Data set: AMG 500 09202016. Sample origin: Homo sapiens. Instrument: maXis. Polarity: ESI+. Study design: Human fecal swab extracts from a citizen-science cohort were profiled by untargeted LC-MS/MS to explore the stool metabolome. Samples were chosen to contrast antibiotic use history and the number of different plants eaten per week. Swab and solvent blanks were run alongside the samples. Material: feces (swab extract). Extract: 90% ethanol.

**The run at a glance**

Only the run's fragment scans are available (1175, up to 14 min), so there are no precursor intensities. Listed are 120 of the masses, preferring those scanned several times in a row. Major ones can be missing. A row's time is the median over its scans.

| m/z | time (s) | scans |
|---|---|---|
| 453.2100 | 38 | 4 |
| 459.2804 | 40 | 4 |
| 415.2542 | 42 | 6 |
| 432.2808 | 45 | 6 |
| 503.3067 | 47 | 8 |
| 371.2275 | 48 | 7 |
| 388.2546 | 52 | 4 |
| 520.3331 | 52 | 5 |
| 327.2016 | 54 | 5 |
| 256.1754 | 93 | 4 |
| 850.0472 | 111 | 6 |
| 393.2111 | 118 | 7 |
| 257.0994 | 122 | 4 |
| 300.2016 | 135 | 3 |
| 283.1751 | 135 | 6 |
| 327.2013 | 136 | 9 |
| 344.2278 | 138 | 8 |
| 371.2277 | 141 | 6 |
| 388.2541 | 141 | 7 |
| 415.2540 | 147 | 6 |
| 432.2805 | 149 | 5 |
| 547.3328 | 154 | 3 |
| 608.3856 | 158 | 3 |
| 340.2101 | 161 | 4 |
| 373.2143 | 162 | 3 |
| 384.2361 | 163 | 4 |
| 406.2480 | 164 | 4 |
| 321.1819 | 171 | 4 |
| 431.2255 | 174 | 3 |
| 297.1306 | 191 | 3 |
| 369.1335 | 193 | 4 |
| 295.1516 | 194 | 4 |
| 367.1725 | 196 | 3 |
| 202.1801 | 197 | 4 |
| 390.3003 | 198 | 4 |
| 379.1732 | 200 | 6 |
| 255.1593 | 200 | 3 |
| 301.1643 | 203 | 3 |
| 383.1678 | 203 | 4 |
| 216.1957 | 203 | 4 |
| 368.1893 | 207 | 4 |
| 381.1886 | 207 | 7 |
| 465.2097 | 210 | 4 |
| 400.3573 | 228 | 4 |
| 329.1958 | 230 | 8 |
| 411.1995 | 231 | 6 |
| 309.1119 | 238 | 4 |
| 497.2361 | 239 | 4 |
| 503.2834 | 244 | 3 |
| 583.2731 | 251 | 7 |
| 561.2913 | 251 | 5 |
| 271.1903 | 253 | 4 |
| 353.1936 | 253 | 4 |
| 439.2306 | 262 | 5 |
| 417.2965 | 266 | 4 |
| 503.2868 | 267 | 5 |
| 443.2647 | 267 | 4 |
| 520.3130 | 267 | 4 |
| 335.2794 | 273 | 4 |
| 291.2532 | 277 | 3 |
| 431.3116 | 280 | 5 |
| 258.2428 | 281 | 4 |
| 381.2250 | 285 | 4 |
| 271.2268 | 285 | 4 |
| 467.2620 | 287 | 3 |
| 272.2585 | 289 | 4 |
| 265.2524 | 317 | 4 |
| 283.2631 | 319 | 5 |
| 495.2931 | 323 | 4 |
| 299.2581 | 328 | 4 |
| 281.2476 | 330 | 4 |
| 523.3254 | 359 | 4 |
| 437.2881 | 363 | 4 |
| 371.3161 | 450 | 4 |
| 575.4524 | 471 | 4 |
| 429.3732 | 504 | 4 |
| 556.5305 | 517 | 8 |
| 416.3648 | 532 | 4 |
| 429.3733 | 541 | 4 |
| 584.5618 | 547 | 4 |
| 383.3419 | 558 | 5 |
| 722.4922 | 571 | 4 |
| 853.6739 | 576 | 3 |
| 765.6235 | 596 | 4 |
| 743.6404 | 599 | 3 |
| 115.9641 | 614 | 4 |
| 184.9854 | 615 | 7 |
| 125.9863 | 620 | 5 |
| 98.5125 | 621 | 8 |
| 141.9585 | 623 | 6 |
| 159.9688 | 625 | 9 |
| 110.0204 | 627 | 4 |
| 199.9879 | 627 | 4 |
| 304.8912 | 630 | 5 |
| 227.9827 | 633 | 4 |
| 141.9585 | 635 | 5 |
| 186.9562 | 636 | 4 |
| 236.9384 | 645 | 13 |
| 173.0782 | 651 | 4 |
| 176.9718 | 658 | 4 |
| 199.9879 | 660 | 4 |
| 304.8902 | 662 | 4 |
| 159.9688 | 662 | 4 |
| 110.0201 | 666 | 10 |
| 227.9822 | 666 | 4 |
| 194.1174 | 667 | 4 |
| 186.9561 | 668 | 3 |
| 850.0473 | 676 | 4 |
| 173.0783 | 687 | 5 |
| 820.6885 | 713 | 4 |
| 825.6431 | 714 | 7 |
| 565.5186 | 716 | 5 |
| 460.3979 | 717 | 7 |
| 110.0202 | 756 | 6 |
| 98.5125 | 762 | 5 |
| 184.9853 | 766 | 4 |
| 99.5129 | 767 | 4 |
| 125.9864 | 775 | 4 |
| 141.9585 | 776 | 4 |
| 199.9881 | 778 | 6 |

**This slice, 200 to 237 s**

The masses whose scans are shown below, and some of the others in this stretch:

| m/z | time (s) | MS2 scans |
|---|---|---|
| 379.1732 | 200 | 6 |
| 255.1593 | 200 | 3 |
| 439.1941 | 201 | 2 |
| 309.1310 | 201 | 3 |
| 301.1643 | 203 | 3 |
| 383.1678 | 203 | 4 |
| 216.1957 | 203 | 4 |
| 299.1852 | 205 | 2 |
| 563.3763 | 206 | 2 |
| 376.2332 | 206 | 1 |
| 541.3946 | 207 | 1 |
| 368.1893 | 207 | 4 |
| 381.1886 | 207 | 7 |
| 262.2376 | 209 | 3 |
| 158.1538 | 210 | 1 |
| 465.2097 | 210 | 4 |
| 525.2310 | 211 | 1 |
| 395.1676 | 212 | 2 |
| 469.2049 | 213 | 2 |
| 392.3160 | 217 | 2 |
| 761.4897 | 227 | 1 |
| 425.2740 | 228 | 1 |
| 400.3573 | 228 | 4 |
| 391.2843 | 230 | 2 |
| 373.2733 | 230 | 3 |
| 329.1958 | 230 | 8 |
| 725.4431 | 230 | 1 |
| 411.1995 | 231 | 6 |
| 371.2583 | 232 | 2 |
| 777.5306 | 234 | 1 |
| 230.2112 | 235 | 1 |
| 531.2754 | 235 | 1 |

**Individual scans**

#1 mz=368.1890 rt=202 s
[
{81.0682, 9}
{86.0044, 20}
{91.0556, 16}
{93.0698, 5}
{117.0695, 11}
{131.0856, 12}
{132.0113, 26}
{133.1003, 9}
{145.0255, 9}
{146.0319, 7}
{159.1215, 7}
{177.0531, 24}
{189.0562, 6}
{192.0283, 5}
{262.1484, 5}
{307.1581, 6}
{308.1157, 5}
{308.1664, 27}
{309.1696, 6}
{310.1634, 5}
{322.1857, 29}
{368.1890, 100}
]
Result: Tentative composition C19H30NO4S+. A better scan would help confirm this.

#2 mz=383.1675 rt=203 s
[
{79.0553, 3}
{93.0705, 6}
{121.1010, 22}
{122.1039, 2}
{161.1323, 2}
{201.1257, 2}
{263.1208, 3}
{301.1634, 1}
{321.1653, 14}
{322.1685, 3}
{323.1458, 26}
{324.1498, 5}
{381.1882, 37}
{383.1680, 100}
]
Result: C17H28NaO8+; most likely C17H28O8 as [M+Na]+. No structure assigned.

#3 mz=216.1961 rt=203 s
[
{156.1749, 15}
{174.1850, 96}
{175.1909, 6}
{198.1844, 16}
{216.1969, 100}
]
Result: C12H26NO2+; most likely C12H25NO2 as [M+H]+. No structure assigned. A better scan would help confirm this. Estimated probability 0.91.
Fragment ions: 156.1749: C10H22N+ (loss of C2H4O2); 174.1850: C10H24NO+ (loss of C2H2O); 216.1969: C12H26NO2+ (precursor)
Chance of each structure for C12H25NO2 [M+H]+: CC(=O)NCCCCCCCCCCO (in silico): 0.13; CCCCCCCCN(CCO)C(C)=O (in silico): 0.04; not listed: 0.83

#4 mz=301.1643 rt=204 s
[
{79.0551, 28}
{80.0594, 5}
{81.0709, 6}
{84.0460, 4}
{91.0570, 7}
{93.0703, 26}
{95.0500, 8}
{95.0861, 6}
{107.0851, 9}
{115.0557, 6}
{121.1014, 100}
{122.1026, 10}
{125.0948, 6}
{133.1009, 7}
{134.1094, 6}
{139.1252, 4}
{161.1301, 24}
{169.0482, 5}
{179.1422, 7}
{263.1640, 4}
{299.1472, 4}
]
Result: Ion formula C15H25O6+; adduct and structure open. A better scan would help confirm this. Estimated probability 0.96.
Fragment ions: 79.0551: C6H7+; 81.0709: C6H9+; 93.0703: C7H9+; 95.0500: C6H7O+; 95.0861: C7H11+; 107.0851: C8H11+; 121.1014: C9H13+; 133.1009: C10H13+

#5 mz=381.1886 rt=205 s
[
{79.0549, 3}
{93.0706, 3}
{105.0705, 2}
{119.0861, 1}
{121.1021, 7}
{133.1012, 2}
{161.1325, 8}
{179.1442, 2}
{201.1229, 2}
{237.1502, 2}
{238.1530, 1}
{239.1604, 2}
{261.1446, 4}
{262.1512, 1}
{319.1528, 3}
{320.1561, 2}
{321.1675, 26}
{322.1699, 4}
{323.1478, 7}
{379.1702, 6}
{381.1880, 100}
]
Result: C18H30NaO7+; most likely C18H30O7 as [M+Na]+. No structure assigned. Estimated probability 0.96.
Fragment ions: 79.0549: C6H7+; 93.0706: C7H9+; 105.0705: C8H9+; 119.0861: C9H11+; 121.1021: C9H13+; 133.1012: C10H13+; 161.1325: C12H17+; 179.1442: C12H19O+; 319.1528: C16H24NaO5+ (loss of C2H6O2); 321.1675: C16H26NaO5+ (loss of C2H4O2); 323.1478: C15H24NaO6+ (loss of C3H6O); 381.1880: C18H30NaO7+ (precursor)
Chance of each structure for C18H30O7 [M+Na]+: 2-[6-(2,4-diacetyloxybutyl)-3-methyloxan-2-yl]ethyl acetate, CC(=O)OCCC(CC1CCC(C)C(CCOC(C)=O)O1)OC(C)=O: 0.16; not listed: 0.84

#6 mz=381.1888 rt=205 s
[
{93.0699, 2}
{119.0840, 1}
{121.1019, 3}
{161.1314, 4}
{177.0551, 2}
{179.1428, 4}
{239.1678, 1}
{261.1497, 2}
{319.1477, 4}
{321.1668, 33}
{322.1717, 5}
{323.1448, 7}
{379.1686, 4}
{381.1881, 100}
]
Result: C18H30NaO7+; most likely C18H30O7 as [M+Na]+. No structure assigned. Estimated probability 0.95.
Fragment ions: 93.0699: C7H9+; 121.1019: C9H13+; 177.0551: C10H9O3+; 179.1428: C12H19O+; 261.1497: C16H21O3+; 321.1668: C16H26NaO5+ (loss of C2H4O2); 381.1881: C18H30NaO7+ (precursor)
Chance of each structure for C18H30O7 [M+Na]+: 2-[6-(2,4-diacetyloxybutyl)-3-methyloxan-2-yl]ethyl acetate, CC(=O)OCCC(CC1CCC(C)C(CCOC(C)=O)O1)OC(C)=O: 0.15; not listed: 0.85

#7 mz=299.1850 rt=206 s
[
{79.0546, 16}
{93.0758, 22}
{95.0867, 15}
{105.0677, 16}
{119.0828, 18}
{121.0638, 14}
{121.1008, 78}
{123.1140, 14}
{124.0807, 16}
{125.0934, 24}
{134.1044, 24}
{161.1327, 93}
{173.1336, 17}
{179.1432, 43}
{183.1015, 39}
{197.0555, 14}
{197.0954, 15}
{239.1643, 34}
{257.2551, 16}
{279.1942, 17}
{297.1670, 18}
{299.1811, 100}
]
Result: Losses from the precursor: C2H4O2 to 239.1643. By mass alone: 161.1327 C12H17+, 79.0546 C6H7+.

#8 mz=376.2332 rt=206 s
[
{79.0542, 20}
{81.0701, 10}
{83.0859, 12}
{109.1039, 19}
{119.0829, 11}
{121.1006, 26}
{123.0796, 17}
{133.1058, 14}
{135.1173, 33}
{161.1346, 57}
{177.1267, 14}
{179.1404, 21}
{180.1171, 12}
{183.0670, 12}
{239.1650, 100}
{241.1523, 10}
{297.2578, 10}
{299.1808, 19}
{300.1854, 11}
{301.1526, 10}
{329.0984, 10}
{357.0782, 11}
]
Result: Elutes with scan 5, and together they fit one molecule, C18H30O7, as [M+Na]+ there and [M+NH4]+ here. So this ion is probably C18H34NO7+.
Fragment ions: 79.0542: C6H7+; 81.0701: C6H9+; 83.0859: C6H11+; 121.1006: C9H13+; 123.0796: C8H11O+; 135.1173: C10H15+; 177.1267: C12H17O+; 239.1650: C14H23O3+

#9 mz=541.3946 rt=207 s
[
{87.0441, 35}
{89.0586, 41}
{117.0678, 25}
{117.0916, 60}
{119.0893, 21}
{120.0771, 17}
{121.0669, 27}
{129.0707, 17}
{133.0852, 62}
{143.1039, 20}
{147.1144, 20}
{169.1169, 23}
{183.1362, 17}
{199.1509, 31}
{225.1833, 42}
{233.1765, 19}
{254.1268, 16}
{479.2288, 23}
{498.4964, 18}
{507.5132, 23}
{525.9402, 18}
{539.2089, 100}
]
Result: Ion formula C27H57O10+; adduct and structure open. A better scan would help confirm this. Some main peaks are unassigned, so the spectrum may be mixed.

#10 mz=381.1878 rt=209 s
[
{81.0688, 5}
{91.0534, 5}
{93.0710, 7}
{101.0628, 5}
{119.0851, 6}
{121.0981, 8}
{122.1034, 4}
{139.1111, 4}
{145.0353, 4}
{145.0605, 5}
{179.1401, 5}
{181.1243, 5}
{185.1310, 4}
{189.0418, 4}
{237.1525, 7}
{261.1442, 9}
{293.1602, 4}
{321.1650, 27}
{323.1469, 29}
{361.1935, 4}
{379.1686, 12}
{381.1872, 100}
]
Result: Tentative composition C18H30NaO7+. A better scan would help confirm this.

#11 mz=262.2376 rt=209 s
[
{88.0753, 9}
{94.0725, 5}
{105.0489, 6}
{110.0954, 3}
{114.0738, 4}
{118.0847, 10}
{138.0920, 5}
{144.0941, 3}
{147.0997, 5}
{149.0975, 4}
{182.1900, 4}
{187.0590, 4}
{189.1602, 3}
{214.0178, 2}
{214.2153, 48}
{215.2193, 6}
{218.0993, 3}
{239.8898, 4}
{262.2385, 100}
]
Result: Tentative composition C14H32NO3+. A better scan would help confirm this.

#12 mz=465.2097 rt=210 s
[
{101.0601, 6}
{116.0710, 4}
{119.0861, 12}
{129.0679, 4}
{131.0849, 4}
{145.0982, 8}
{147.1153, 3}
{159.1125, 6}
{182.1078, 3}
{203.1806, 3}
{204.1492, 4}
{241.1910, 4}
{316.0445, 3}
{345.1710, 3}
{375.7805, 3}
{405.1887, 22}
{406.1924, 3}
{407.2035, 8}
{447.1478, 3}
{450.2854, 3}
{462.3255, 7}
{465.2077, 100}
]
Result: Ion formula C22H34NaO9+; adduct and structure open. Estimated probability 0.92.
Fragment ions: 101.0601: C5H9O2+; 119.0861: C9H11+; 131.0849: C10H11+; 203.1806: C15H23+; 345.1710: C20H25O5+; 405.1887: C20H30NaO7+ (loss of C2H4O2); 407.2035: C20H32NaO7+ (loss of C2H2O2); 465.2077: C22H34NaO9+ (precursor)

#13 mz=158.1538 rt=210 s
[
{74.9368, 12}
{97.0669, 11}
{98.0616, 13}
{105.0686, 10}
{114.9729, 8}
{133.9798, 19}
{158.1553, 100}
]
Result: Tentative composition C9H20NO+.

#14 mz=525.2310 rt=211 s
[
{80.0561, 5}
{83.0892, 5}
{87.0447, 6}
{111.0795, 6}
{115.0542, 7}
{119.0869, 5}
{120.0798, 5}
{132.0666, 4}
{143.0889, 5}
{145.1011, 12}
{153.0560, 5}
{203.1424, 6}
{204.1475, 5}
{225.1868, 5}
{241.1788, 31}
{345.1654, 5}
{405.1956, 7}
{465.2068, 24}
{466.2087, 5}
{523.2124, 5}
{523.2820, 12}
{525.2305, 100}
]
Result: By mass alone: 145.1011 C11H13+, 115.0542 C9H7+.

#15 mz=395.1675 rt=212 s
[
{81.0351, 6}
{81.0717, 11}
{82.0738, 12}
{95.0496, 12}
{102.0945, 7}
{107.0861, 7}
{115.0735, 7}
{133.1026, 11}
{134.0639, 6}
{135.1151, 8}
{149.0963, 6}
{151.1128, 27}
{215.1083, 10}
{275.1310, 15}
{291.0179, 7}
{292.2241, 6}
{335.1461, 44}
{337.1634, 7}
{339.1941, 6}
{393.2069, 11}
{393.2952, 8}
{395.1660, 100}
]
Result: Losses from the precursor: C2H4O2 to 335.1461. By mass alone: 149.0963 C10H13O+, 107.0861 C8H11+, 95.0496 C6H7O+.

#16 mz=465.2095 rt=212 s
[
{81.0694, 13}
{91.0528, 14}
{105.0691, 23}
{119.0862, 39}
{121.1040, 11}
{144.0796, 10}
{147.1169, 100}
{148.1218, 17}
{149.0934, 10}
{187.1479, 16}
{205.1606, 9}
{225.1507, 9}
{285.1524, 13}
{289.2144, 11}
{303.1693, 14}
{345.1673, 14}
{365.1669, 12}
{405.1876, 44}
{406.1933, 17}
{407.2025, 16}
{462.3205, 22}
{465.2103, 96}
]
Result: Tentative composition C22H34NaO9+. A better scan would help confirm this. Estimated probability 0.83.
Fragment ions: 81.0694: C6H9+; 105.0691: C8H9+; 119.0862: C9H11+; 147.1169: C11H15+; 149.0934: C8H14NaO+; 187.1479: C14H19+; 289.2144: C17H30NaO2+; 345.1673: C18H26NaO5+; 405.1876: C20H30NaO7+ (loss of C2H4O2); 465.2103: C22H34NaO9+ (precursor)

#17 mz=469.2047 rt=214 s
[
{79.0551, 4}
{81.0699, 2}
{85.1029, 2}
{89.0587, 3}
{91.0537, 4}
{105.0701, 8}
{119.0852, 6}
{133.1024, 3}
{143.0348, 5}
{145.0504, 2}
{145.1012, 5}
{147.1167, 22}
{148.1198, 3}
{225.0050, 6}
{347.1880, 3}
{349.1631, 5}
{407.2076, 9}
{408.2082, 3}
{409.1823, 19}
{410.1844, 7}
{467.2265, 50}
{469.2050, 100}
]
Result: By mass alone: 147.1167 C11H15+, 145.1012 C11H13+, 119.0852 C9H11+, 105.0701 C8H9+.

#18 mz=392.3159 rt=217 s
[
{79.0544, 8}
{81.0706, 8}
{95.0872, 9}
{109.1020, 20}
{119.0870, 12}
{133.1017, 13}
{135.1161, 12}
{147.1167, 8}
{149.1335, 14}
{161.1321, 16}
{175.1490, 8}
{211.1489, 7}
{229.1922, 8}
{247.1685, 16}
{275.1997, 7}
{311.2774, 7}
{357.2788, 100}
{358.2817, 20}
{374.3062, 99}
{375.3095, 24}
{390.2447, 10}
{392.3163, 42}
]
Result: [M+H]+ of C24H41NO3; a weak lead is CC(CCC(=O)O)C1CCC2C3C(O)CC4CC(N)CCC4(C)C3CCC12C or something close to it. Estimated probability 0.50. Class: Steroids and steroid derivatives.
Fragment ions: 79.0544: C6H7+; 81.0706: C6H9+; 109.1020: C8H13+; 133.1017: C10H13+; 135.1161: C10H15+; 147.1167: C11H15+; 149.1335: C11H17+; 161.1321: C12H17+; 175.1490: C13H19+; 211.1489: C16H19+; 357.2788: C24H37O2+ (loss of H2O + NH3); 374.3062: C24H40NO2+ (loss of H2O); 392.3163: C24H42NO3+ (precursor)
Chance of each structure for C24H41NO3 [M+H]+: CC(CCC(=O)O)C1CCC2C3C(O)CC4CC(N)CCC4(C)C3CCC12C: 0.12; CC(CCC(=O)O)C1CCC2C3CCC4CC(N)CCC4(C)C3CC(O)C12C: 0.08; not listed: 0.80

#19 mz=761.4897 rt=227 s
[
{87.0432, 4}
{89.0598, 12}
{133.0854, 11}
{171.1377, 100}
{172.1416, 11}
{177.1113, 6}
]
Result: [M+H]+ of C36H72O16; best candidate, uncertain: CCCCCCCC(=O)OCCOCCOCCOCCOCCOCCOCCOCCOCCOCCOCCOCCOCCOCCO. Estimated probability 0.67. Class: Fatty Acyls.
Fragment ions: 87.0432: C4H7O2+; 89.0598: C4H9O2+; 133.0854: C6H13O3+; 171.1377: C10H19O2+
Chance of each structure for C36H72O16 [M+H]+: CCCCCCCC(=O)OCCOCCOCCOCCOCCOCCOCCOCCOCCOCCOCCOCCOCCOCCO: 0.67; CCCCC(CC)C(=O)OCCOCCOCCOCCOCCOCCOCCOCCOCCOCCOCCOCCOCCOCCO: 0.06; not listed: 0.27

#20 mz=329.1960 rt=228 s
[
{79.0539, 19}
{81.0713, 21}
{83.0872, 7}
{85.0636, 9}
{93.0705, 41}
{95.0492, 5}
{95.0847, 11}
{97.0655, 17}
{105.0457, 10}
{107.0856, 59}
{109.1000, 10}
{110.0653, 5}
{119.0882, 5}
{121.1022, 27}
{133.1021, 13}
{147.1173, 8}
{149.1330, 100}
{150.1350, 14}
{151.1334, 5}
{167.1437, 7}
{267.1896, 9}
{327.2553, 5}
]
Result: C17H29O6+; most likely C17H28O6 as [M+H]+. No structure assigned. Estimated probability 0.90.
Fragment ions: 79.0539: C6H7+; 93.0705: C7H9+; 95.0492: C6H7O+; 95.0847: C7H11+; 97.0655: C6H9O+; 107.0856: C8H11+; 121.1022: C9H13+; 133.1021: C10H13+; 147.1173: C11H15+; 149.1330: C11H17+; 167.1437: C11H19O+

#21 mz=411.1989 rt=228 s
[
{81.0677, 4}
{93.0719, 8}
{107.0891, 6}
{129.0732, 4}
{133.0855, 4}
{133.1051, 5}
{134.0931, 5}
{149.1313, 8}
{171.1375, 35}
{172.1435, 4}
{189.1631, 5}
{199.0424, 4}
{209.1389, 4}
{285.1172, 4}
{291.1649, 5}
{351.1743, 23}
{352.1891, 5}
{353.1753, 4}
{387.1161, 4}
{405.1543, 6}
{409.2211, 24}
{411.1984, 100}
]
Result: Tentative composition C19H32NaO8+.

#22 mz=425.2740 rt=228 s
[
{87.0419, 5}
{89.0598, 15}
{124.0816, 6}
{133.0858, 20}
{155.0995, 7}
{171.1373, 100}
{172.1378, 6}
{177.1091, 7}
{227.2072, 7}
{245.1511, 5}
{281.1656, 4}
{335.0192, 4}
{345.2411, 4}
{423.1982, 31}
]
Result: By mass alone: 133.0858 C6H13O3+, 89.0598 C4H9O2+.

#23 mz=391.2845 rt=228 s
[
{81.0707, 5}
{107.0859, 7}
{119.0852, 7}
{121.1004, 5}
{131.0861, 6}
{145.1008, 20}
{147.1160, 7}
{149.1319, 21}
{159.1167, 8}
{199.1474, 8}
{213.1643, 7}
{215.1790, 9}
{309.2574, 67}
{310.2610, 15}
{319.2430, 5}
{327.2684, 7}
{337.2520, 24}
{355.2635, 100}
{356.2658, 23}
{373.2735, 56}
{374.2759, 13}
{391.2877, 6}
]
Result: Level 2: 12-Ketolithocholic acid | C24H38O4 | [M+H]+ | CC(CCC(=O)O)C1CCC2C3CCC4CC(O)CCC4(C)C3CC(=O)C12C.
Fragment ions: 81.0707: C6H9+; 107.0859: C8H11+; 119.0852: C9H11+; 121.1004: C9H13+; 131.0861: C10H11+; 145.1008: C11H13+; 149.1319: C11H17+; 159.1167: C12H15+; 199.1474: C15H19+; 213.1643: C16H21+; 215.1790: C16H23+; 309.2574: C23H33+; 319.2430: C24H31+; 327.2684: C23H35O+ (loss of CH2O2 + H2O); 337.2520: C24H33O+ (loss of 3 H2O); 355.2635: C24H35O2+ (loss of 2 H2O); 373.2735: C24H37O3+ (loss of H2O); 391.2877: C24H39O4+ (precursor)

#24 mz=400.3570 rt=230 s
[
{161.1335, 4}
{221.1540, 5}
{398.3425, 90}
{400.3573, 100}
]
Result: Ion formula C27H46NO+; adduct and structure open. A better scan would help confirm this.

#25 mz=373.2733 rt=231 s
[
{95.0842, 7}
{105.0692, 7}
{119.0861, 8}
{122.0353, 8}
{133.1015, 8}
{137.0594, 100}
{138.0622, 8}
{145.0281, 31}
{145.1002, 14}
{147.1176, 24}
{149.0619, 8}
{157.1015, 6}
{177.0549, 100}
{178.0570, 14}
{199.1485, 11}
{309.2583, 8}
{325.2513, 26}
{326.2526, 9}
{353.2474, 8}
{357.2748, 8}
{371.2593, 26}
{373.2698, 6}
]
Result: Ion formula C24H37O3+; adduct and structure open. Estimated probability 1.00.
Fragment ions: 105.0692: C8H9+; 119.0861: C9H11+; 133.1015: C10H13+; 137.0594: C8H9O2+; 145.0281: C9H5O2+; 147.1176: C11H15+; 157.1015: C12H13+; 177.0549: C10H9O3+; 199.1485: C15H19+; 309.2583: C23H33+ (loss of CH2O2 + H2O); 373.2698: C24H37O3+ (precursor)
Chance of each structure for C24H38O4 [M+H-H2O]+: 12-Ketolithocholic acid, CC(CCC(=O)O)C1CCC2C3CCC4CC(O)CCC4(C)C3CC(=O)C12C: 0.16; 7beta-Hydroxy-12-oxo-5beta-cholan-24-oic Acid, CC(CCC(=O)O)C1CCC2C3C(O)CC4CCCCC4(C)C3CC(=O)C12C: 0.03; not listed: 0.81

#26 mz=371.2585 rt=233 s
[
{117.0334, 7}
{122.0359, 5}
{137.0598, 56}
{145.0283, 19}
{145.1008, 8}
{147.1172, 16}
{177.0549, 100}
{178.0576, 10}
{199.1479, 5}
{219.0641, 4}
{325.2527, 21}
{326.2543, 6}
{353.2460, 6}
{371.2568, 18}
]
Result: Ion formula C24H35O3+; adduct and structure open. Estimated probability 0.98.
Fragment ions: 117.0334: C8H5O+; 137.0598: C8H9O2+; 145.0283: C9H5O2+; 145.1008: C11H13+; 147.1172: C11H15+; 177.0549: C10H9O3+; 199.1479: C15H19+; 325.2527: C23H33O+ (loss of CH2O2); 371.2568: C24H35O3+ (precursor)

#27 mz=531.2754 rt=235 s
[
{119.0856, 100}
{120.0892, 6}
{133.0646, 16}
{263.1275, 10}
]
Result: By mass alone: 133.0646 C9H9O+, 119.0856 C9H11+.

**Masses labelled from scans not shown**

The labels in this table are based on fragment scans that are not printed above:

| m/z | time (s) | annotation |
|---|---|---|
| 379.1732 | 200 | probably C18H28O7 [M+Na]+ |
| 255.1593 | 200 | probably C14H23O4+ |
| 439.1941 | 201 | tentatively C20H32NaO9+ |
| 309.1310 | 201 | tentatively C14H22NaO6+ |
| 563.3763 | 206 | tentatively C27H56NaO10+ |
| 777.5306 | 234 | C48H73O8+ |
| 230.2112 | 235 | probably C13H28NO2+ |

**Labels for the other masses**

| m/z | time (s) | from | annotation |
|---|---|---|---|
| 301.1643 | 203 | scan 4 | probably C15H25O6+ |
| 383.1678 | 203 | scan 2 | probably C17H28O8 [M+Na]+ |
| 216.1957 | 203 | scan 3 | probably C12H25NO2 [M+H]+ |
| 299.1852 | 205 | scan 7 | not assigned |
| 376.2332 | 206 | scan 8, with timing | probably [M+NH4]+ of the molecule that gives 381.1886 (C18H30O7) |
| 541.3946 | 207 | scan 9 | probably C27H57O10+ (the spectrum may be mixed) |
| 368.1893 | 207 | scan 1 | tentatively C19H30NO4S+ |
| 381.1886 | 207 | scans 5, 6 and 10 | probably C18H30O7 [M+Na]+ |
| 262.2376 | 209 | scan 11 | tentatively C14H32NO3+ |
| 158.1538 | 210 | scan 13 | tentatively C9H20NO+ |
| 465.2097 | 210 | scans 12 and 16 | C22H34NaO9+ |
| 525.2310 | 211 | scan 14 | not assigned |
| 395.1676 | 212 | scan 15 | not assigned |
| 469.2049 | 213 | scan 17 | not assigned |
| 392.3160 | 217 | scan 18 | tentatively CC(CCC(=O)O)C1CCC2C3C(O)CC4CC(N)CCC4(C)C3CCC12C or an isomer, C24H41NO3 [M+H]+ |
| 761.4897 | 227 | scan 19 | tentatively CCCCCCCC(=O)OCCOCCOCCOCCOCCOCCOCCOCCOCCOCCOCCOCCOCCOCCO, C36H72O16 [M+H]+, usually a lab contaminant |
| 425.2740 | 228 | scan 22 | not assigned |
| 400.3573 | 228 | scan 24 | probably C27H46NO+ |
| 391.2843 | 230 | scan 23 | putatively 12-Ketolithocholic acid, C24H38O4 [M+H]+ |
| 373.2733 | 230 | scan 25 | C24H37O3+ |
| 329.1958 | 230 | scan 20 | probably C17H28O6 [M+H]+ |
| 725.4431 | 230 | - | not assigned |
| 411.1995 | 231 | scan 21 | tentatively C19H32NaO8+ |
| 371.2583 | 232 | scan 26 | C24H35O3+ |
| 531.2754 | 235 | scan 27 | not assigned |

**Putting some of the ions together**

- At 207 s, 2 masses probably come from one molecule, C18H30O7: 381.1886 [M+Na]+ and 376.2332 [M+NH4]+.